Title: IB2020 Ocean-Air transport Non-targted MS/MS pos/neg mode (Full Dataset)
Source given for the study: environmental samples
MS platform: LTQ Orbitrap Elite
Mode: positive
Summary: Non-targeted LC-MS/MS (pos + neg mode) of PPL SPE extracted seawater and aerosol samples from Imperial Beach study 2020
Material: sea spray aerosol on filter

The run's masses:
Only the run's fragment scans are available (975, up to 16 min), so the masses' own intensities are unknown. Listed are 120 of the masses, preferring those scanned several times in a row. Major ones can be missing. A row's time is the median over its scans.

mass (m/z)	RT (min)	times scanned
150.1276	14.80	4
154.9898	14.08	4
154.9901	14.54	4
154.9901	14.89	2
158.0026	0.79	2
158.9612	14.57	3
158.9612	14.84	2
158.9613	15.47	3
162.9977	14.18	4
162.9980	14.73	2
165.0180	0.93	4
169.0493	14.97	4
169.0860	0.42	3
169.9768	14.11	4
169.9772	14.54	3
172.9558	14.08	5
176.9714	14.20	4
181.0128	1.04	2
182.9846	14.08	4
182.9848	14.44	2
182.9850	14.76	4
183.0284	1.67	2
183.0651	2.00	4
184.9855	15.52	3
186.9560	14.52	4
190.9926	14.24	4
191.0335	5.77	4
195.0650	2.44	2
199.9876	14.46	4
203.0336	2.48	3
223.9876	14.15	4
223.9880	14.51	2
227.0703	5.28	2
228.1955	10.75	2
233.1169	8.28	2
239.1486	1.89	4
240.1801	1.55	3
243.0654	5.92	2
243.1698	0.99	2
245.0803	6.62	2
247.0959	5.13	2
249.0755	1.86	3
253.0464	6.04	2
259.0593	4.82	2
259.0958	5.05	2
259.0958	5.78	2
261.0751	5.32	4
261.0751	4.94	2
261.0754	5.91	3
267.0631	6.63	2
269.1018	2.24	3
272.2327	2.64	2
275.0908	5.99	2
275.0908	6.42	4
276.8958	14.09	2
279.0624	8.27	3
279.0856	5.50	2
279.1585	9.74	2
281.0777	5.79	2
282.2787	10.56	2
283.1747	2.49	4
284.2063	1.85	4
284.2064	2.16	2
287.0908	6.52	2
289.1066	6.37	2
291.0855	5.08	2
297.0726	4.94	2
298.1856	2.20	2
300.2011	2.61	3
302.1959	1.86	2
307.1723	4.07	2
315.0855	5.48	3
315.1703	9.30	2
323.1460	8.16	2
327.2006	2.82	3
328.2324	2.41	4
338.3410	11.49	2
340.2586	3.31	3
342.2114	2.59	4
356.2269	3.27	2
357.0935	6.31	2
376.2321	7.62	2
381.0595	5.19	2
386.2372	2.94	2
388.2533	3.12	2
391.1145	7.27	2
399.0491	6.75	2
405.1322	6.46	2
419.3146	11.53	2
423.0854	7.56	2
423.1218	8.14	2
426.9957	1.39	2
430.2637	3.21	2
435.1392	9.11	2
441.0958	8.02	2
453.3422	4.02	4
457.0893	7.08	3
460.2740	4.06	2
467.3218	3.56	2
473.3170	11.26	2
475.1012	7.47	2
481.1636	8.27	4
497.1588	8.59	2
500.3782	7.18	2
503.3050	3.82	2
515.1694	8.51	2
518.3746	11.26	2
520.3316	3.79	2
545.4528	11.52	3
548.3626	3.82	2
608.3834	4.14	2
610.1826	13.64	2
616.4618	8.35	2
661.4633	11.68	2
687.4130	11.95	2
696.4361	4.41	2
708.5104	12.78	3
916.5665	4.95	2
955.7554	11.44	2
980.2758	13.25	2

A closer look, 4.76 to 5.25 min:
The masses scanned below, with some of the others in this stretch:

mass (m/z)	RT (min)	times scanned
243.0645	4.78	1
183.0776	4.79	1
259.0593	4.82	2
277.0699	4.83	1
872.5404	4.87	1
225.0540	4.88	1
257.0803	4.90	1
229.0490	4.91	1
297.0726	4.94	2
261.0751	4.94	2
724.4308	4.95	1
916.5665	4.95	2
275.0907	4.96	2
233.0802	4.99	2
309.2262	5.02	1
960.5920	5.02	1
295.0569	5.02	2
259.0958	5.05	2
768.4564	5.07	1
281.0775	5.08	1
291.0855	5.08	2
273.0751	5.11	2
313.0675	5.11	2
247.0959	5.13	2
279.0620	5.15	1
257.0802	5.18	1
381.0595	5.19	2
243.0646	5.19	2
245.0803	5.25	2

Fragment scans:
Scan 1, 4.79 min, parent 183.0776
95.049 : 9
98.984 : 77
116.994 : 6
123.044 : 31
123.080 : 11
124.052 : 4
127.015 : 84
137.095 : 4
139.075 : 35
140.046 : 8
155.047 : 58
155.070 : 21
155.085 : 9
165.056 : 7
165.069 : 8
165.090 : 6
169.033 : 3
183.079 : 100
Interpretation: Losses from the precursor: C2H4 to 155.047, C4H8 to 127.015. Ranked ion formulas (unconfirmed): C6H16O4P+, score 0.67; C11H12NaO+, score 0.12. The first would be C6H15O4P as [M+H]+. If C6H16O4P+: fragment formulas: 155.047 C4H12O4P+, 127.015 C2H8O4P+, 98.984 H4O4P+, 95.049 C6H7O+.

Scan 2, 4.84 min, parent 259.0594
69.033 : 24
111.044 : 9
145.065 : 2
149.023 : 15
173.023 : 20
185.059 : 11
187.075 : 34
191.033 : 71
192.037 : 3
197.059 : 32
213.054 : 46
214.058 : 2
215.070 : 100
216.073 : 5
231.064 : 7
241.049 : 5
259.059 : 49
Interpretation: The ion is C14H11O5+. (p = 1.00).
Annotated peaks: 69.033 C4H5O+ | 111.044 C6H7O2+ | 149.023 C8H5O3+ | 185.059 C12H9O2+ | 187.075 C12H11O2+ | 191.033 C10H7O4+ | 197.059 C13H9O2+ | 213.054 C13H9O3+ | 215.070 C13H11O3+ | 231.064 C13H11O4+ | 241.049 C14H9O4+ | 259.059 precursor

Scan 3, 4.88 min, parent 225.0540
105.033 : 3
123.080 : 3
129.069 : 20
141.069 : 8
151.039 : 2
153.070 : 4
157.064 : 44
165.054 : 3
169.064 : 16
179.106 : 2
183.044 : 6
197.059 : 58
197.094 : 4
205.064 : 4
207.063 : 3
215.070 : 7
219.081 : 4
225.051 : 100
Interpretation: Losses from the precursor: CO to 197.059, C2H2O to 183.044. Ranked ion formulas (unconfirmed): C14H9O3+, score 0.83. If C14H9O3+: assigned ions: 197.059 C13H9O2+, 183.044 C12H7O2+, 169.064 C12H9O+, 153.070 C12H9+, 141.069 C11H9+, 105.033 C7H5O+. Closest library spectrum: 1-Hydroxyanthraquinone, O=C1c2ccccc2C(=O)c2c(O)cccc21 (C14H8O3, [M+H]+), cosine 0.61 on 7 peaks; too weak to name it. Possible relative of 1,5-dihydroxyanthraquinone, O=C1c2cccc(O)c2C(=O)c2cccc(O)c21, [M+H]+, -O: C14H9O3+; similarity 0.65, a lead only.

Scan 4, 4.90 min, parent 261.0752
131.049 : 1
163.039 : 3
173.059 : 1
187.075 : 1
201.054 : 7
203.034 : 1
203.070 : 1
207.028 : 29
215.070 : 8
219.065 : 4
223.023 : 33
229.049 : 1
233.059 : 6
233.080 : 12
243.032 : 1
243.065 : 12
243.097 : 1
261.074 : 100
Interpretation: The ion is C14H13O5+. (p = 1.00).
Annotated peaks: 163.039 C9H7O3+ | 201.054 C12H9O3+ | 207.028 C10H7O5+ | 215.070 C13H11O3+ | 219.065 C12H11O4+ | 233.080 C13H13O4+ | 243.065 C14H11O4+ | 261.074 precursor

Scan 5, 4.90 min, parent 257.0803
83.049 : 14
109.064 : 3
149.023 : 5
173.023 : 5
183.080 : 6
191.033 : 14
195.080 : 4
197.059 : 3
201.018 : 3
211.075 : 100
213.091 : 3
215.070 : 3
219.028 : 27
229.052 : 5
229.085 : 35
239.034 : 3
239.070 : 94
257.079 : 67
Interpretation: The ion is C15H13O4+. (p = 1.00).
Annotated peaks: 83.049 C5H7O+ | 149.023 C8H5O3+ | 183.080 C13H11O+ | 191.033 C10H7O4+ | 195.080 C14H11O+ | 211.075 C14H11O2+ | 229.085 C14H13O3+ | 239.070 C15H11O3+ | 257.079 precursor

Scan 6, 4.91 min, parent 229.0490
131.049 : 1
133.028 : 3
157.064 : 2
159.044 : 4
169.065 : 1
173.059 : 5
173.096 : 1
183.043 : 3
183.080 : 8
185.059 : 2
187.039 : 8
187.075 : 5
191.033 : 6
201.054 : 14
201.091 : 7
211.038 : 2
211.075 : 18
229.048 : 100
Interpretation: The ion is C13H9O4+. May be an in-source fragment. (p = 0.99).
Annotated peaks: 131.049 C9H7O+ | 133.028 C8H5O2+ | 157.064 C11H9O+ | 159.044 C10H7O2+ | 173.059 C11H9O2+ | 183.043 C12H7O2+ | 185.059 C12H9O2+ | 187.039 C11H7O3+ | 191.033 C10H7O4+ | 201.054 C12H9O3+ | 211.038 C13H7O3+ | 229.048 precursor

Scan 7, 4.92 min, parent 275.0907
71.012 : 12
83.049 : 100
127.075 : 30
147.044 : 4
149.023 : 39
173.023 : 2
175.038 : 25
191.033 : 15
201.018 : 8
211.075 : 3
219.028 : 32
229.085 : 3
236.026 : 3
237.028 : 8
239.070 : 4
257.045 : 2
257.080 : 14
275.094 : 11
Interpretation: C15H15O5+; most likely C15H14O5 as [M+H]+. No structure assigned. (p = 0.86).
Annotated peaks: 71.012 C3H3O2+ | 83.049 C5H7O+ | 127.075 C7H11O2+ | 149.023 C8H5O3+ | 175.038 C10H7O3+ | 191.033 C10H7O4+ | 219.028 C11H7O5+ | 239.070 C15H11O3+ | 257.080 C15H13O4+ | 275.094 precursor

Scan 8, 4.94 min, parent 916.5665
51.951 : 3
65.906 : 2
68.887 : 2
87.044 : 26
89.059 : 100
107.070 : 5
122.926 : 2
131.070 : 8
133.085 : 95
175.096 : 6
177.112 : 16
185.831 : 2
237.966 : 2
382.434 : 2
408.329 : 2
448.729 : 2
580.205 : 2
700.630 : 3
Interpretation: [M+NH4]+ of C40H82O21, probably OCCOCCOCCOCCOCCOCCOCCOCCOCCOCCOCCOCCOCCOCCOCCOCCOCCOCCOCCOCCO. (p = 0.76). Likely class: Organooxygen compounds.
Structure candidates for C40H82O21 [M+NH4]+, most likely first: 76% OCCOCCOCCOCCOCCOCCOCCOCCOCCOCCOCCOCCOCCOCCOCCOCCOCCOCCOCCOCCO | 24% other
Annotated peaks: 87.044 C4H7O2+ | 89.059 C4H9O2+ (piece *CCOCCO) | 107.070 C4H11O3+ (piece *OCCOCCO) | 131.070 C6H11O3+ | 133.085 C6H13O3+ (piece *CCOCCOCCO) | 175.096 C8H15O4+ | 177.112 C8H17O4+ (piece *CCOCCOCCOCCO)

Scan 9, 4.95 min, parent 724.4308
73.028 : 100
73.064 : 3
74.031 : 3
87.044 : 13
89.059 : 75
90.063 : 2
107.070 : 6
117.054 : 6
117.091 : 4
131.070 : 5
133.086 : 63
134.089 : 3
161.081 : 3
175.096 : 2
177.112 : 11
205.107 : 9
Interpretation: C31H66NO17+; most likely C31H62O17 as [M+NH4]+. No structure assigned. (p = 0.82). Likely class: Carboxylic acids and derivatives.
Structure candidates for C31H62O17 [M+NH4]+, most likely first: 15% O=C(O)CCOCCOCCOCCOCCOCCOCCOCCOCCOCCOCCOCCOCCOCCOCCO | 10% O=COCCOCCOCCOCCOCCOCCOCCOCCOCCOCCOCCOCCOCCOCCOCCO (in silico) | 8% COC(=O)COCCOCCOCCOCCOCCOCCOCCOCCOCCOCCOCCOCCOCCOCCO | 67% other
Annotated peaks: 73.028 C3H5O2+ | 87.044 C4H7O2+ | 89.059 C4H9O2+ | 107.070 C4H11O3+ | 117.054 C5H9O3+ | 131.070 C6H11O3+ | 133.086 C6H13O3+ | 177.112 C8H17O4+ | 205.107 C9H17O5+

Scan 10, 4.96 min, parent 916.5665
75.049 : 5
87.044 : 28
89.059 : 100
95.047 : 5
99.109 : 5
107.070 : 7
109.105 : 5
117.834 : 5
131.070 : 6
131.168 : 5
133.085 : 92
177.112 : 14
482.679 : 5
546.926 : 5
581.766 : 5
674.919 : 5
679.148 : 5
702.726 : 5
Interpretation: [M+NH4]+ of C40H82O21, probably OCCOCCOCCOCCOCCOCCOCCOCCOCCOCCOCCOCCOCCOCCOCCOCCOCCOCCOCCOCCO. (p = 0.75). Likely class: Organooxygen compounds.
Structure candidates for C40H82O21 [M+NH4]+, most likely first: 75% OCCOCCOCCOCCOCCOCCOCCOCCOCCOCCOCCOCCOCCOCCOCCOCCOCCOCCOCCOCCO | 25% other
Annotated peaks: 87.044 C4H7O2+ | 89.059 C4H9O2+ (piece *CCOCCO) | 107.070 C4H11O3+ (piece *OCCOCCO) | 131.070 C6H11O3+ | 133.085 C6H13O3+ (piece *CCOCCOCCO) | 177.112 C8H17O4+ (piece *CCOCCOCCOCCO)

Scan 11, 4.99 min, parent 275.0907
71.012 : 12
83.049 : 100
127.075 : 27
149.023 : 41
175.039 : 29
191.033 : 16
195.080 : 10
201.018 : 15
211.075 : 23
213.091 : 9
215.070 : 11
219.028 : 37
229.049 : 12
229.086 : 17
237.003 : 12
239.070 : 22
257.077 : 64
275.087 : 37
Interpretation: C15H15O5+; most likely C15H14O5 as [M+H]+. No structure assigned. (p = 0.85).
Annotated peaks: 71.012 C3H3O2+ | 83.049 C5H7O+ | 127.075 C7H11O2+ | 149.023 C8H5O3+ | 175.039 C10H7O3+ | 191.033 C10H7O4+ | 195.080 C14H11O+ | 211.075 C14H11O2+ | 213.091 C14H13O2+ | 215.070 C13H11O3+ | 219.028 C11H7O5+ | 229.049 C13H9O4+ | 239.070 C15H11O3+

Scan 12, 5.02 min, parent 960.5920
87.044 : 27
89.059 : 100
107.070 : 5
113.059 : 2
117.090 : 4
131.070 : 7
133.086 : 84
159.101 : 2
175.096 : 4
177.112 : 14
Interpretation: [M+NH4]+ of C42H86O22, probably OCCOCCOCCOCCOCCOCCOCCOCCOCCOCCOCCOCCOCCOCCOCCOCCOCCOCCOCCOCCOCCO. (p = 0.77). Likely class: Organooxygen compounds.
Structure candidates for C42H86O22 [M+NH4]+, most likely first: 77% OCCOCCOCCOCCOCCOCCOCCOCCOCCOCCOCCOCCOCCOCCOCCOCCOCCOCCOCCOCCOCCO | 23% other
Annotated peaks: 87.044 C4H7O2+ | 89.059 C4H9O2+ (piece *CCOCCO) | 107.070 C4H11O3+ (piece *OCCOCCO) | 117.090 C6H13O2+ | 131.070 C6H11O3+ | 133.086 C6H13O3+ (piece *CCOCCOCCO) | 175.096 C8H15O4+ | 177.112 C8H17O4+ (piece *CCOCCOCCOCCO)

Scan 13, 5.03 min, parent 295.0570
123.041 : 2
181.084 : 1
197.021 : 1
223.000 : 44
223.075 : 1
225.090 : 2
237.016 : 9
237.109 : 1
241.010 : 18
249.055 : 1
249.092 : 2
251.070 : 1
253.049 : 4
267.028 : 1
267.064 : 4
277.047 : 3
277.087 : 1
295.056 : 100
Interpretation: C15H12NaO5+; most likely C15H12O5 as [M+Na]+. No structure assigned. This ion alone may not settle the call. (p = 0.79).
Annotated peaks: 241.010 C11H6NaO5+ | 253.049 C15H9O4+ | 295.056 precursor

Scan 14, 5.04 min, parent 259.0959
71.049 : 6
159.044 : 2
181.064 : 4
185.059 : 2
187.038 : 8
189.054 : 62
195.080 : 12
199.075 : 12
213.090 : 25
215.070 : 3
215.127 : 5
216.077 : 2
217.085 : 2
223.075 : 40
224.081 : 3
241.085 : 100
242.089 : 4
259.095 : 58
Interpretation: C15H15O4+; most likely C15H14O4 as [M+H]+. No structure assigned. (p = 0.96).
Annotated peaks: 71.049 C4H7O+ | 181.064 C13H9O+ | 187.038 C11H7O3+ | 189.054 C11H9O3+ | 195.080 C14H11O+ | 199.075 C13H11O2+ | 213.090 C14H13O2+ | 223.075 C15H11O2+ | 241.085 C15H13O3+ | 259.095 precursor

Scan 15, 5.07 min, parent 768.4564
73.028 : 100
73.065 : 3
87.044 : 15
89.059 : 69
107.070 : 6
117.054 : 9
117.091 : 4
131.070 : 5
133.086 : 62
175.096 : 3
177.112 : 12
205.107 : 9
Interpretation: C33H70NO18+; most likely C33H66O18 as [M+NH4]+. No structure assigned. (p = 0.77).
Structure candidates for C33H66O18 [M+NH4]+, most likely first: 20% O=C(O)CCOCCOCCOCCOCCOCCOCCOCCOCCOCCOCCOCCOCCOCCOCCOCCO | 11% COC(=O)COCCOCCOCCOCCOCCOCCOCCOCCOCCOCCOCCOCCOCCOCCOCCO | 9% O=COCCOCCOCCOCCOCCOCCOCCOCCOCCOCCOCCOCCOCCOCCOCCOCCO (in silico) | 60% other
Annotated peaks: 73.028 C3H5O2+ | 87.044 C4H7O2+ | 89.059 C4H9O2+ | 107.070 C4H11O3+ | 117.054 C5H9O3+ | 117.091 C6H13O2+ | 131.070 C6H11O3+ | 133.086 C6H13O3+ | 177.112 C8H17O4+ | 205.107 C9H17O5+

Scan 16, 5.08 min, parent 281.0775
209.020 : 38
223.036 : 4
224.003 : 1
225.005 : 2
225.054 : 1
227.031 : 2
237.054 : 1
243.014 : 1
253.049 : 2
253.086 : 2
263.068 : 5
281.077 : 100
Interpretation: Comes out with scan 14, and the two masses fit one molecule, C15H14O4, as [M+H]+ there and [M+Na]+ here. The ion is then C15H14NaO4+.
Annotated peaks: 209.020 C11H6NaO3+ | 223.036 C12H8NaO3+ | 227.031 C11H8NaO4+ | 281.077 precursor

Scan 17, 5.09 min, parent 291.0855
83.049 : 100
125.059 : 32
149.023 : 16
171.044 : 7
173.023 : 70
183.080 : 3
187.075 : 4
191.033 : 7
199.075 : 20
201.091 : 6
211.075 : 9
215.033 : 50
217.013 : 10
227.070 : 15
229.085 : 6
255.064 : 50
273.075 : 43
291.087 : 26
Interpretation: C15H15O6+; most likely C15H14O6 as [M+H]+. No structure assigned. (p = 0.95).
Annotated peaks: 83.049 C5H7O+ | 125.059 C7H9O2+ | 149.023 C8H5O3+ | 171.044 C11H7O2+ | 191.033 C10H7O4+ | 199.075 C13H11O2+ | 201.091 C13H13O2+ | 211.075 C14H11O2+ | 215.033 C12H7O4+ | 227.070 C14H11O3+ | 229.085 C14H13O3+ | 255.064 C15H11O4+ | 273.075 C15H13O5+ | 291.087 precursor

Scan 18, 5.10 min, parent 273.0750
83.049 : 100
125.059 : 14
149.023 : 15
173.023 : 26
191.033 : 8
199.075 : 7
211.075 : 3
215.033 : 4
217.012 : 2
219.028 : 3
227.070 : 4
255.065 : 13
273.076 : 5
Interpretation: The ion is C15H13O5+. (p = 1.00).
Annotated peaks: 83.049 C5H7O+ | 125.059 C7H9O2+ | 149.023 C8H5O3+ | 191.033 C10H7O4+ | 199.075 C13H11O2+ | 215.033 C12H7O4+ | 227.070 C14H11O3+ | 255.065 C15H11O4+ | 273.076 precursor

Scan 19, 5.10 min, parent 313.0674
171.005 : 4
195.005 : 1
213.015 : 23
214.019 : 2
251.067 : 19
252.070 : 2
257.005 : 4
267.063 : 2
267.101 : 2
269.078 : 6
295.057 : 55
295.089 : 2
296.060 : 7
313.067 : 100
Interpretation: Comes out with scan 17, and together they fit one molecule, C15H14O6, as [M+H]+ there and [M+Na]+ here. So this ion is probably C15H14NaO6+.
Annotated peaks: 213.015 C10H6NaO4+ | 251.067 C14H12NaO3+ | 257.005 C11H6NaO6+ | 269.078 C14H14NaO4+ | 295.057 C15H12NaO5+ | 313.067 precursor

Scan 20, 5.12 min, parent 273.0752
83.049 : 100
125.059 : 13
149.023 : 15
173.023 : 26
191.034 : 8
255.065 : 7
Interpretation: The ion is C15H13O5+. (p = 1.00).
Annotated peaks: 83.049 C5H7O+ | 125.059 C7H9O2+ | 149.023 C8H5O3+ | 191.034 C10H7O4+ | 255.065 C15H11O4+

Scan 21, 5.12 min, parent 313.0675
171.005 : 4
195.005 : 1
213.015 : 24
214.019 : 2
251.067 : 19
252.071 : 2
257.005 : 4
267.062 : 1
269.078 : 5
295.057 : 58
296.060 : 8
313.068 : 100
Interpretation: Elutes with scan 17, and the two masses fit one molecule, C15H14O6, as [M+H]+ there and [M+Na]+ here. That would make the ion C15H14NaO6+.
Annotated peaks: 213.015 C10H6NaO4+ | 251.067 C14H12NaO3+ | 257.005 C11H6NaO6+ | 269.078 C14H14NaO4+ | 295.057 C15H12NaO5+ | 313.068 precursor

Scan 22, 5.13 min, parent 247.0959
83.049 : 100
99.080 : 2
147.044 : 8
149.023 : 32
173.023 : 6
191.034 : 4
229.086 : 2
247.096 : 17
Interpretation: C14H15O4+; most likely C14H14O4 as [M+H]+. No structure assigned. (p = 0.98).
Annotated peaks: 83.049 C5H7O+ | 147.044 C9H7O2+ | 149.023 C8H5O3+ | 247.096 precursor

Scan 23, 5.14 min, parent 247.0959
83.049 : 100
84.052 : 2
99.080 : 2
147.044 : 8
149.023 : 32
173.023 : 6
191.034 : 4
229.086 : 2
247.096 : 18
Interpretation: C14H15O4+; most likely C14H14O4 as [M+H]+. No structure assigned. (p = 0.98).
Annotated peaks: 83.049 C5H7O+ | 147.044 C9H7O2+ | 149.023 C8H5O3+ | 247.096 precursor

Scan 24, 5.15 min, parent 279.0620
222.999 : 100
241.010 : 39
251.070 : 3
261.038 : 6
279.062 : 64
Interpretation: The ion is C15H12NaO4+. This ion alone may not settle the call. (p = 0.98)

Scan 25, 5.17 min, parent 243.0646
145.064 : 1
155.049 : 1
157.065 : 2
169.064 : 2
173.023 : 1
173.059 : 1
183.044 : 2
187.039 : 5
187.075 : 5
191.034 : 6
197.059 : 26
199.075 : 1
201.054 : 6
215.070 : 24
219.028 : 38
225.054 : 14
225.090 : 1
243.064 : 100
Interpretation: The ion is C14H11O4+. (p = 1.00).
Annotated peaks: 169.064 C12H9O+ | 183.044 C12H7O2+ | 187.039 C11H7O3+ | 187.075 C12H11O2+ | 191.034 C10H7O4+ | 197.059 C13H9O2+ | 201.054 C12H9O3+ | 215.070 C13H11O3+ | 225.054 C14H9O3+ | 243.064 precursor

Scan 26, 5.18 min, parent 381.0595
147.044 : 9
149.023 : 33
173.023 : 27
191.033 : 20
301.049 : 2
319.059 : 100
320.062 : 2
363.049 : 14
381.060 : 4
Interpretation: The ion is C20H13O8+. (p = 0.97).
Annotated peaks: 147.044 C9H7O2+ | 149.023 C8H5O3+ | 191.033 C10H7O4+ | 319.059 C19H11O5+ | 363.049 C20H11O7+ | 381.060 precursor

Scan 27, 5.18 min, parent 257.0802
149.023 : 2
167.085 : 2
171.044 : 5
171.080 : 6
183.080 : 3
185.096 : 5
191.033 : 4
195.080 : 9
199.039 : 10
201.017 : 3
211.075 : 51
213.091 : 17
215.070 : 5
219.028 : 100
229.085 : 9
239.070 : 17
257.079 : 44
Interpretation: The ion is C15H13O4+.

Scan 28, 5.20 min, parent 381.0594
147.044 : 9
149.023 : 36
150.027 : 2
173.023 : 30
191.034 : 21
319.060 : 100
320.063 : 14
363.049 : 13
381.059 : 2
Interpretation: C20H13O8+; most likely C20H12O8 as [M+H]+. No structure assigned. (p = 0.73).
Structure candidates for C20H12O8 [M+H]+, most likely first: 10% O=C1C(O)=C(c2ccccc2C(=O)O)C(=O)C(O)=C1c1ccccc1C(=O)O | 90% other
Annotated peaks: 147.044 C9H7O2+ | 149.023 C8H5O3+ | 191.034 C10H7O4+ | 319.060 C19H11O5+ | 363.049 C20H11O7+ | 381.059 precursor

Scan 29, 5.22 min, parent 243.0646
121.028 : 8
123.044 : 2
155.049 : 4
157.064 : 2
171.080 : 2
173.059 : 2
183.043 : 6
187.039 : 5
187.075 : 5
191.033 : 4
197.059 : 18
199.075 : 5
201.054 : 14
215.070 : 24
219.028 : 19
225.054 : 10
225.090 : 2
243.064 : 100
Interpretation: The ion is C14H11O4+. (p = 1.00).
Annotated peaks: 121.028 C7H5O2+ | 123.044 C7H7O2+ | 155.049 C11H7O+ | 157.064 C11H9O+ | 171.080 C12H11O+ | 173.059 C11H9O2+ | 183.043 C12H7O2+ | 187.039 C11H7O3+ | 187.075 C12H11O2+ | 191.033 C10H7O4+ | 197.059 C13H9O2+ | 199.075 C13H11O2+ | 201.054 C12H9O3+ | 215.070 C13H11O3+ | 225.054 C14H9O3+ | 243.064 precursor

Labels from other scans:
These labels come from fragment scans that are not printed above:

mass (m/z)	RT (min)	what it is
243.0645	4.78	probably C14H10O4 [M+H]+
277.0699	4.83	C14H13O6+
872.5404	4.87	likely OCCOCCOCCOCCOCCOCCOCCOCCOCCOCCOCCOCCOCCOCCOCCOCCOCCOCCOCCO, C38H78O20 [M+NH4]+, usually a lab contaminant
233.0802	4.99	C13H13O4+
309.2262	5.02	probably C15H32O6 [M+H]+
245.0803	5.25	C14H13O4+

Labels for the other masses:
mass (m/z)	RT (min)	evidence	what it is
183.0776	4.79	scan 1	unassigned
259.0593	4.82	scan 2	C14H11O5+
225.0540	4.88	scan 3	unassigned
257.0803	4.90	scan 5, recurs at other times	C15H13O4+ (perhaps background, or a peak's tail)
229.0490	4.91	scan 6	C13H9O4+
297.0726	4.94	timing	probably [M+Na]+ of the molecule that gives 275.0907 (C15H14O5)
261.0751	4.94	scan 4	C14H13O5+
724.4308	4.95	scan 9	probably C31H62O17 [M+NH4]+
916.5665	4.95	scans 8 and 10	likely OCCOCCOCCOCCOCCOCCOCCOCCOCCOCCOCCOCCOCCOCCOCCOCCOCCOCCOCCOCCO, C40H82O21 [M+NH4]+, usually a lab contaminant
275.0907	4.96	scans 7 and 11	probably C15H14O5 [M+H]+
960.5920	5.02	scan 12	likely OCCOCCOCCOCCOCCOCCOCCOCCOCCOCCOCCOCCOCCOCCOCCOCCOCCOCCOCCOCCOCCO, C42H86O22 [M+NH4]+, usually a lab contaminant
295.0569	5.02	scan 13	probably C15H12O5 [M+Na]+
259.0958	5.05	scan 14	probably C15H14O4 [M+H]+
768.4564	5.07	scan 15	probably C33H66O18 [M+NH4]+
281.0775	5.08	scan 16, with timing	probably [M+Na]+ of the molecule that gives 259.0958 (C15H14O4)
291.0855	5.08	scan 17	probably C15H14O6 [M+H]+
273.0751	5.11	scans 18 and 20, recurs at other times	C15H13O5+ (perhaps background, or a peak's tail)
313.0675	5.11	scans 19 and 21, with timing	probably [M+Na]+ of the molecule that gives 291.0855 (C15H14O6)
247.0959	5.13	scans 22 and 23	probably C14H14O4 [M+H]+
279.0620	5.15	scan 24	probably C15H12NaO4+
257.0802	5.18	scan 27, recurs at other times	probably C15H13O4+ (perhaps background, or a peak's tail)
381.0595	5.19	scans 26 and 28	probably C20H12O8 [M+H]+
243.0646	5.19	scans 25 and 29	C14H11O4+

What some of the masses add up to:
- At 4.96 min, 2 masses probably come from one molecule, C15H14O5: 275.0907 [M+H]+ and 297.0726 [M+Na]+.
- At 5.05 min, 2 masses probably come from one molecule, C15H14O4: 259.0958 [M+H]+ and 281.0775 [M+Na]+.
- At 5.08 min, 2 masses probably come from one molecule, C15H14O6: 291.0855 [M+H]+ and 313.0675 [M+Na]+.